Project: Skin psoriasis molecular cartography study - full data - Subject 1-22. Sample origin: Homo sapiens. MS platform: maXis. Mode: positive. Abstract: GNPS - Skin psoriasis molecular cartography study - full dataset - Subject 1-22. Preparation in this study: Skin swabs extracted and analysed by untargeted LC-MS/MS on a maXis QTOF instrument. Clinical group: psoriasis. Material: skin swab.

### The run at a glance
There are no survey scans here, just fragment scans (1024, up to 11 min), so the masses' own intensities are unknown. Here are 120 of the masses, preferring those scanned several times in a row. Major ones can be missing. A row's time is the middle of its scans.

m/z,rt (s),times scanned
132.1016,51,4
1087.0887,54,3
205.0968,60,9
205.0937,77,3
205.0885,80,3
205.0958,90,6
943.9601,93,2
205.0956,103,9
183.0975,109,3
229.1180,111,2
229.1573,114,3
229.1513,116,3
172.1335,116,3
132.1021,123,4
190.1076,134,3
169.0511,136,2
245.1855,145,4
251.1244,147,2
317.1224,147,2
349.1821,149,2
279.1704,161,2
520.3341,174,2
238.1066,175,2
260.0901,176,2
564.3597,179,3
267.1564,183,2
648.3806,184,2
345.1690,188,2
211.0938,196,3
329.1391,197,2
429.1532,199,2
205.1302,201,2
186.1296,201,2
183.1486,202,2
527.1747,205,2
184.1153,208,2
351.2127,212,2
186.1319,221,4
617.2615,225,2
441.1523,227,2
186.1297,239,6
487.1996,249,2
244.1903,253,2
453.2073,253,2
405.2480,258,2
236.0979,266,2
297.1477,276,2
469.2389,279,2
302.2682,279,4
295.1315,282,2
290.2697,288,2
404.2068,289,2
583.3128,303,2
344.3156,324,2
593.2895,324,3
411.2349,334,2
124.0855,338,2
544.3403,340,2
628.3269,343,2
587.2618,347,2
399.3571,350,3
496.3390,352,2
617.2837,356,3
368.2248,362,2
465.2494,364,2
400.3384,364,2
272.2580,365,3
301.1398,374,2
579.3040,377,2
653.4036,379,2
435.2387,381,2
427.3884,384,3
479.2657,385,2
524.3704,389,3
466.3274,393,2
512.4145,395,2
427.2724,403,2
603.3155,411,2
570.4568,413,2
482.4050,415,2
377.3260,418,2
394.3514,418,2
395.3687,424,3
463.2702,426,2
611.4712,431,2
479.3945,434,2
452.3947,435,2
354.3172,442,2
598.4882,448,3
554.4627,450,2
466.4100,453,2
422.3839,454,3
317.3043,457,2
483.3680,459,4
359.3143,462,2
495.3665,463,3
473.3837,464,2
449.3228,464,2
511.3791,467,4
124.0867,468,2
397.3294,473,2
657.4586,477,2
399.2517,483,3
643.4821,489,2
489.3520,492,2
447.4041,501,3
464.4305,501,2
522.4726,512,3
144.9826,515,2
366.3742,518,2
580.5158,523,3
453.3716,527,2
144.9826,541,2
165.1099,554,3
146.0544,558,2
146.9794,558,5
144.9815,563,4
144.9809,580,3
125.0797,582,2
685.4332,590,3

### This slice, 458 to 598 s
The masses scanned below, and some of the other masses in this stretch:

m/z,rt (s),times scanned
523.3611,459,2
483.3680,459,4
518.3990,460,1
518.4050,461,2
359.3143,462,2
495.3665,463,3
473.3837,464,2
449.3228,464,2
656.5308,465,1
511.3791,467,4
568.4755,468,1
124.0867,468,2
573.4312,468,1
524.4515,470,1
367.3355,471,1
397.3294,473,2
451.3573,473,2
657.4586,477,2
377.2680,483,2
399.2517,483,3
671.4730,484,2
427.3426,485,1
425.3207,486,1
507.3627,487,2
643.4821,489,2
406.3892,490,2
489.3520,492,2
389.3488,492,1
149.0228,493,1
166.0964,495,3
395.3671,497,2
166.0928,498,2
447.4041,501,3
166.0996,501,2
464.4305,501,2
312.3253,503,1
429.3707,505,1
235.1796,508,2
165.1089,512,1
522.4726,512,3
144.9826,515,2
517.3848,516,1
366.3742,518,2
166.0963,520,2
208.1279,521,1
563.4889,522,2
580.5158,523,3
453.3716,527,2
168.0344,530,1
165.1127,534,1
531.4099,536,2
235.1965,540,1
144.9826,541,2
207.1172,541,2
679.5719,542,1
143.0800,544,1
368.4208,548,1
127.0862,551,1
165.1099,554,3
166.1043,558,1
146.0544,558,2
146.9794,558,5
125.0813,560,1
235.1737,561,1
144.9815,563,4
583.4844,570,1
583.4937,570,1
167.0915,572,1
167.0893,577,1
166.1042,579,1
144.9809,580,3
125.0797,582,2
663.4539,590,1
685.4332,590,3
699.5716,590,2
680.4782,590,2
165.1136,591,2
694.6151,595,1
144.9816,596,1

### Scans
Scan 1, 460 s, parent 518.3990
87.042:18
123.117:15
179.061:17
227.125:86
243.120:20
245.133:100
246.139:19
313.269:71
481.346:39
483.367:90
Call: Fragments with one fitting formula: 123.117 C9H15+.

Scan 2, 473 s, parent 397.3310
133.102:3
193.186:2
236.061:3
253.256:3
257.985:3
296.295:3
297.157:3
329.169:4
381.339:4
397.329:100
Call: Ion formula probably C22H46NaO4+. Another ion of the same compound would help confirm this.

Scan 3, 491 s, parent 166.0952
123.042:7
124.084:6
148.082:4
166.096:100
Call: Ion formula probably C6H13N3NaO+. This scan alone may not settle the call.

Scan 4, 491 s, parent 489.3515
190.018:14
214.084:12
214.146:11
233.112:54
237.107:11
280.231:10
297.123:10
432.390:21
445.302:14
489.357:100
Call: Ion formula probably C28H50NaO5+. This scan alone may not settle the call. Much of the strong signal is not assigned to this ion.

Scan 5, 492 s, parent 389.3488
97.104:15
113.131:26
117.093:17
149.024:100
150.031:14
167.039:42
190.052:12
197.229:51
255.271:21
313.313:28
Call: Fragments with one fitting formula: 113.131 C8H17+.

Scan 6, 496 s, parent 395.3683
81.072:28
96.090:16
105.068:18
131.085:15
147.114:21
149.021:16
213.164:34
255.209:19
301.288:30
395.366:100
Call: Ion formula probably C29H47+. This scan alone may not settle the call. Much of the strong signal is not assigned to this ion.

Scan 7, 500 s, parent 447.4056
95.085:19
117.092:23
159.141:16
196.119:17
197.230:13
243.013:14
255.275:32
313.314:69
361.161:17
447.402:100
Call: Ion formula probably C26H55O5+. This scan alone may not settle the call. Much of the strong signal is not assigned to this ion.

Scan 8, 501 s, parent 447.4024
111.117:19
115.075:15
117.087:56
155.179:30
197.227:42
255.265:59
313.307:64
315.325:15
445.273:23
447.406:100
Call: Ion formula probably C26H55O5+. This scan alone may not settle the call. Much of the strong signal is not assigned to this ion.

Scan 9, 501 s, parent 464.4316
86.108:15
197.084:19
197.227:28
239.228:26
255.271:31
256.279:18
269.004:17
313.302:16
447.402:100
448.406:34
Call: Ion formula probably C26H58NO5+. This scan alone may not settle the call. Much of the strong signal is not assigned to this ion.

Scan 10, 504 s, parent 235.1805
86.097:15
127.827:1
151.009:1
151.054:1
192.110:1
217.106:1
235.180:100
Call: C14H23N2O+; most likely C14H22N2O as [M+H]+. No structure assigned. Confidence 0.88.
Annotated peaks: 235.180 = precursor; 86.097 = C5H12N+

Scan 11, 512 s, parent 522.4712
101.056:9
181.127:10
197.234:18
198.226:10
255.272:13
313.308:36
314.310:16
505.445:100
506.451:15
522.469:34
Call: Ion formula probably C29H64NO6+. Another ion of the same compound would help confirm this.

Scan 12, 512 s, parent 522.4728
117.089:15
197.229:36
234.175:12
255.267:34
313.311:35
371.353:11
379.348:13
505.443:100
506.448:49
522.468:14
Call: Ion formula probably C29H64NO6+. Another ion of the same compound would help confirm this. Much of the strong signal is not assigned to this ion.

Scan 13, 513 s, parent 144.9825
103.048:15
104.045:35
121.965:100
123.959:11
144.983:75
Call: The ion is C5H2N2NaS+. Much of the strong signal is not assigned to this ion.

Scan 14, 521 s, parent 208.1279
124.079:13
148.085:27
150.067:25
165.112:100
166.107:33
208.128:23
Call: Ion formula probably C10H15N4O+. What was isolated is the M+1 isotope of that ion. Confidence 0.50.

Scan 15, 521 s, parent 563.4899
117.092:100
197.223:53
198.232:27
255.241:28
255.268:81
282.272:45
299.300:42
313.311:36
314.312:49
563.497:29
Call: Ion formula probably C32H67O7+. This scan alone may not settle the call. Much of the strong signal is not assigned to this ion.

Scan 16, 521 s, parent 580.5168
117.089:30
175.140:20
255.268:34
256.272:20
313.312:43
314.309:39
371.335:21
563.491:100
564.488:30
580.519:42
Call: The ion is C32H70NO7+. This scan alone may not settle the call.

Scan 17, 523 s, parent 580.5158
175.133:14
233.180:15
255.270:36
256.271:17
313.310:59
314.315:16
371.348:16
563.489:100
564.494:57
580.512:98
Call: Ion formula probably C32H70NO7+. Another ion of the same compound would help confirm this.

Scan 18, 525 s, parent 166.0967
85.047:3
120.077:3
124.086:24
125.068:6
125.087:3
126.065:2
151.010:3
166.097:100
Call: C8H12N3O+; most likely C8H11N3O as [M+H]+. No structure assigned. This scan alone may not settle the call. Confidence 0.89.
Structure candidates for C8H11N3O [M+H]+, most likely first: N-(2,5-dimethylpyrimidin-4-yl)acetamide, CC(=O)Nc1nc(C)ncc1C (in silico): 0.06; N-(2,6-dimethylpyrimidin-4-yl)acetamide, CC(=O)Nc1cc(C)nc(C)n1 (in silico): 0.05; N-(4,6-dimethylpyrimidin-2-yl)acetamide, CC(=O)Nc1nc(C)cc(C)n1: 0.05; other: 0.84
Annotated peaks: 166.097 = precursor; 124.086 = C6H10N3+ (C2H2O lost)

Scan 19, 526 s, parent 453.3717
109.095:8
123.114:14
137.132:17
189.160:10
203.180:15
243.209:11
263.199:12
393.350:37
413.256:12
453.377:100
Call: Ranked ion formulas (unconfirmed): C31H49O2+, score 0.25. Losses from the precursor: C2H4O2 to 393.350.

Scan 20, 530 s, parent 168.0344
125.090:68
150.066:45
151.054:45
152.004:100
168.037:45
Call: Ion formula probably C5H6N5S+. This scan alone may not settle the call.

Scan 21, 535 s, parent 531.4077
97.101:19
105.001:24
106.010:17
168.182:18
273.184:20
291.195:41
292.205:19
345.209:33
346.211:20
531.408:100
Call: C30H59O5S+; most likely C30H58O5S as [M+H]+. No structure assigned.

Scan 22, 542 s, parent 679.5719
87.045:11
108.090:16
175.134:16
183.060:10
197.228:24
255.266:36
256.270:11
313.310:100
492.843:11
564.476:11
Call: Fragments with one fitting formula: 87.045 C4H7O2+.

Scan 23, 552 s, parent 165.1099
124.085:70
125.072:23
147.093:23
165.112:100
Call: Ion formula probably C6H14N4Na+. This scan alone may not settle the call. Confidence 0.62.
Annotated peaks: 165.112 = precursor; 124.085 = C4H11N3Na+ (C2H3N lost)

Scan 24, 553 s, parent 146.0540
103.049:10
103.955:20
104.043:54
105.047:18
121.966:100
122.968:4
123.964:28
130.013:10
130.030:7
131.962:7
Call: Losses from the precursor: C2H2O to 104.043, HNCO to 103.049.

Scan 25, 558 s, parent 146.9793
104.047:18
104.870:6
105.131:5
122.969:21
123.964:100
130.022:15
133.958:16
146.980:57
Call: Likely inorganic or metal-containing ion. Confidence 0.80.

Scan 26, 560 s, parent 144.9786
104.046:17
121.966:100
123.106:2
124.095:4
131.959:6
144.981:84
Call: Likely inorganic or metal-containing ion. This scan alone may not settle the call. Confidence 0.62.

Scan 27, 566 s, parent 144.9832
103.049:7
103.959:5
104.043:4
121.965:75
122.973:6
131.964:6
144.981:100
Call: Probably not a sample metabolite as such: chromium adduct ion, CrC2H7NO3+. Confidence 0.86.

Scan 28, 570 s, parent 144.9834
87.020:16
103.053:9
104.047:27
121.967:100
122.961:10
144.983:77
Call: The ion is C5H2N2NaS+. Much of the strong signal is not assigned to this ion.

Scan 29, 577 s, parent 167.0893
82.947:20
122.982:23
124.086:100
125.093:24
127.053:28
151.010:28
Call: Ion formula probably C9H12NO2+. What was isolated is the M+1 isotope of that ion.

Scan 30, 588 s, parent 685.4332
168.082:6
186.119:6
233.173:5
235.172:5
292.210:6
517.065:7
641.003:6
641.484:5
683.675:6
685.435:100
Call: The ion is C42H63NaO4P+. Another ion of the same compound would help confirm this.

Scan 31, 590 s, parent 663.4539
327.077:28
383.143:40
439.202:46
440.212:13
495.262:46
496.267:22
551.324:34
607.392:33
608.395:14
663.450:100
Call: Level 3: C42H63O4P | [M+H]+ | Tris(2,4-di-tert-butylphenyl)phosphate or isomer | CC(C)(C)c1ccc(OP(=O)(Oc2ccc(C(C)(C)C)cc2C(C)(C)C)Oc2ccc(C(C)(C)C)cc2C(C)(C)C)c(C(C)(C)C)c1.
Annotated peaks: 663.450 = precursor; 607.392 = C38H56O4P+ (C4H8 lost); 551.324 = C34H48O4P+; 440.212 = C26H33O4P+•; 439.202 = C26H32O4P+; 383.143 = C22H24O4P+; 327.077 = C18H16O4P+

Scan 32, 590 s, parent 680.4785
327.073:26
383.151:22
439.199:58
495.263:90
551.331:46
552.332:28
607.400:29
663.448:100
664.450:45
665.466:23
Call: Appears at about the same time as scan 31, and together they fit one molecule, C42H63O4P, as [M+H]+ there and [M+NH4]+ here. So this ion is probably C42H67NO4P+.
Annotated peaks: 663.448 = C42H64O4P+ (NH3 lost); 552.332 = C34H49O4P+•; 551.331 = C34H48O4P+; 495.263 = C30H40O4P+; 439.199 = C26H32O4P+

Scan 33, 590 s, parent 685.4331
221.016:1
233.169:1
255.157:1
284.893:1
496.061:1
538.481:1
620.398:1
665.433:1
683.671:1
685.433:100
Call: Appears at about the same time as scan 31, and the two masses fit one molecule, C42H63O4P, as [M+H]+ there and [M+Na]+ here. That would make the ion C42H63NaO4P+.

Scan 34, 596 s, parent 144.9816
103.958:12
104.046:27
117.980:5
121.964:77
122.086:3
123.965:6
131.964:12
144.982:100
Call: Ion formula probably C2H7ClO3P+. This scan alone may not settle the call. Much of the strong signal is not assigned to this ion.

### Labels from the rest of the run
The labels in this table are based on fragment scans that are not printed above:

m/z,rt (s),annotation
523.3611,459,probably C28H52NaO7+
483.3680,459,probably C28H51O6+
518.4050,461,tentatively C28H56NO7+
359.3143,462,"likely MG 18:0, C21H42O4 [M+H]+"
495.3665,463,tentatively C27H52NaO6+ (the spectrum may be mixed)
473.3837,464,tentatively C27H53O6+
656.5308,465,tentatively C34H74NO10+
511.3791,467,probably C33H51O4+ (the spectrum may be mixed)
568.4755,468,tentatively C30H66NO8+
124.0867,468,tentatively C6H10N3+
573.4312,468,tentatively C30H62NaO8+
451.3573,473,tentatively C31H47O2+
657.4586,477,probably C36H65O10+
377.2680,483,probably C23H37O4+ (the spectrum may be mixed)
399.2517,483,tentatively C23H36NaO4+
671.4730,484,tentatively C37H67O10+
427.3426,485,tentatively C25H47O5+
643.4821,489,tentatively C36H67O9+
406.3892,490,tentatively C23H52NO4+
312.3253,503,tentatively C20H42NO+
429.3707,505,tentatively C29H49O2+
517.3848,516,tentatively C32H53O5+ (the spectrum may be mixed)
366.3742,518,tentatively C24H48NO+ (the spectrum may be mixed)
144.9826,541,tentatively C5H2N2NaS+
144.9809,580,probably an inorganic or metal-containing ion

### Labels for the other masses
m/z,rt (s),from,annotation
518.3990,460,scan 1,not assigned
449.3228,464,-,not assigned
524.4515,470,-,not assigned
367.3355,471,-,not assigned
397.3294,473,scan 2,tentatively C22H46NaO4+
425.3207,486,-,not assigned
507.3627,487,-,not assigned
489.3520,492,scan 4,tentatively C28H50NaO5+ (the spectrum may be mixed)
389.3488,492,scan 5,not assigned
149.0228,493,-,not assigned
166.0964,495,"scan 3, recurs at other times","tentatively C6H13N3NaO+ (perhaps background, or a peak's tail)"
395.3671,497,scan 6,tentatively C29H47+ (the spectrum may be mixed)
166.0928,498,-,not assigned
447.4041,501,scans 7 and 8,tentatively C26H55O5+ (the spectrum may be mixed)
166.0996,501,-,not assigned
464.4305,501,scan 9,tentatively C26H58NO5+ (the spectrum may be mixed)
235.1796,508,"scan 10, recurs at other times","probably C14H22N2O [M+H]+ (perhaps background, or a peak's tail)"
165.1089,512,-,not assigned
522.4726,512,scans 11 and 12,tentatively C29H64NO6+
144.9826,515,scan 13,probably C5H2N2NaS+ (the spectrum may be mixed)
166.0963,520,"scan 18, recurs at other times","probably C8H11N3O [M+H]+ (perhaps background, or a peak's tail)"
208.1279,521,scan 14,perhaps an isotope peak of C10H15N4O+
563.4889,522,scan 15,tentatively C32H67O7+ (the spectrum may be mixed)
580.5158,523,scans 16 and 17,probably C32H70NO7+
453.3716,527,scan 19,not assigned
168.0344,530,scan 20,tentatively C5H6N5S+
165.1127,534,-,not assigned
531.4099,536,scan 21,probably C30H58O5S [M+H]+
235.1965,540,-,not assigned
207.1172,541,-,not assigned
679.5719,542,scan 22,not assigned
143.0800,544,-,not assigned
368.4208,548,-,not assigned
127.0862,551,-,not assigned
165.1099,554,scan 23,tentatively C6H14N4Na+
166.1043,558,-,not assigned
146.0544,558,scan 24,not assigned
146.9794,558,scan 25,probably an inorganic or metal-containing ion
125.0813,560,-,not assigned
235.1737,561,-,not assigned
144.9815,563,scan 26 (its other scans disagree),probably an inorganic or metal-containing ion
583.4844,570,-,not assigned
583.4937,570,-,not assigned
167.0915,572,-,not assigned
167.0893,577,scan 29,perhaps an isotope peak of C9H12NO2+
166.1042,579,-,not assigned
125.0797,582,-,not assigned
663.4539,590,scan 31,"tentatively Tris(2,4-di-tert-butylphenyl)phosphate or an isomer, C42H63O4P [M+H]+, usually a lab contaminant"
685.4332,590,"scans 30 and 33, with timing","probably [M+Na]+ of the molecule that gives 663.4539 (tentatively Tris(2,4-di-tert-butylphenyl)phosphate or an isomer), usually a lab contaminant"
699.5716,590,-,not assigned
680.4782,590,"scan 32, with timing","probably [M+NH4]+ of the molecule that gives 663.4539 (tentatively Tris(2,4-di-tert-butylphenyl)phosphate or an isomer), usually a lab contaminant"
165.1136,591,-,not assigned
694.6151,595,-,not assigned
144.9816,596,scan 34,tentatively C2H7ClO3P+ (the spectrum may be mixed)

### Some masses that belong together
- At 590 s, 3 masses probably come from one molecule, tentatively Tris(2,4-di-tert-butylphenyl)phosphate or an isomer (C42H63O4P), usually a lab contaminant: 663.4539 [M+H]+, 685.4332 [M+Na]+ and 680.4782 [M+NH4]+.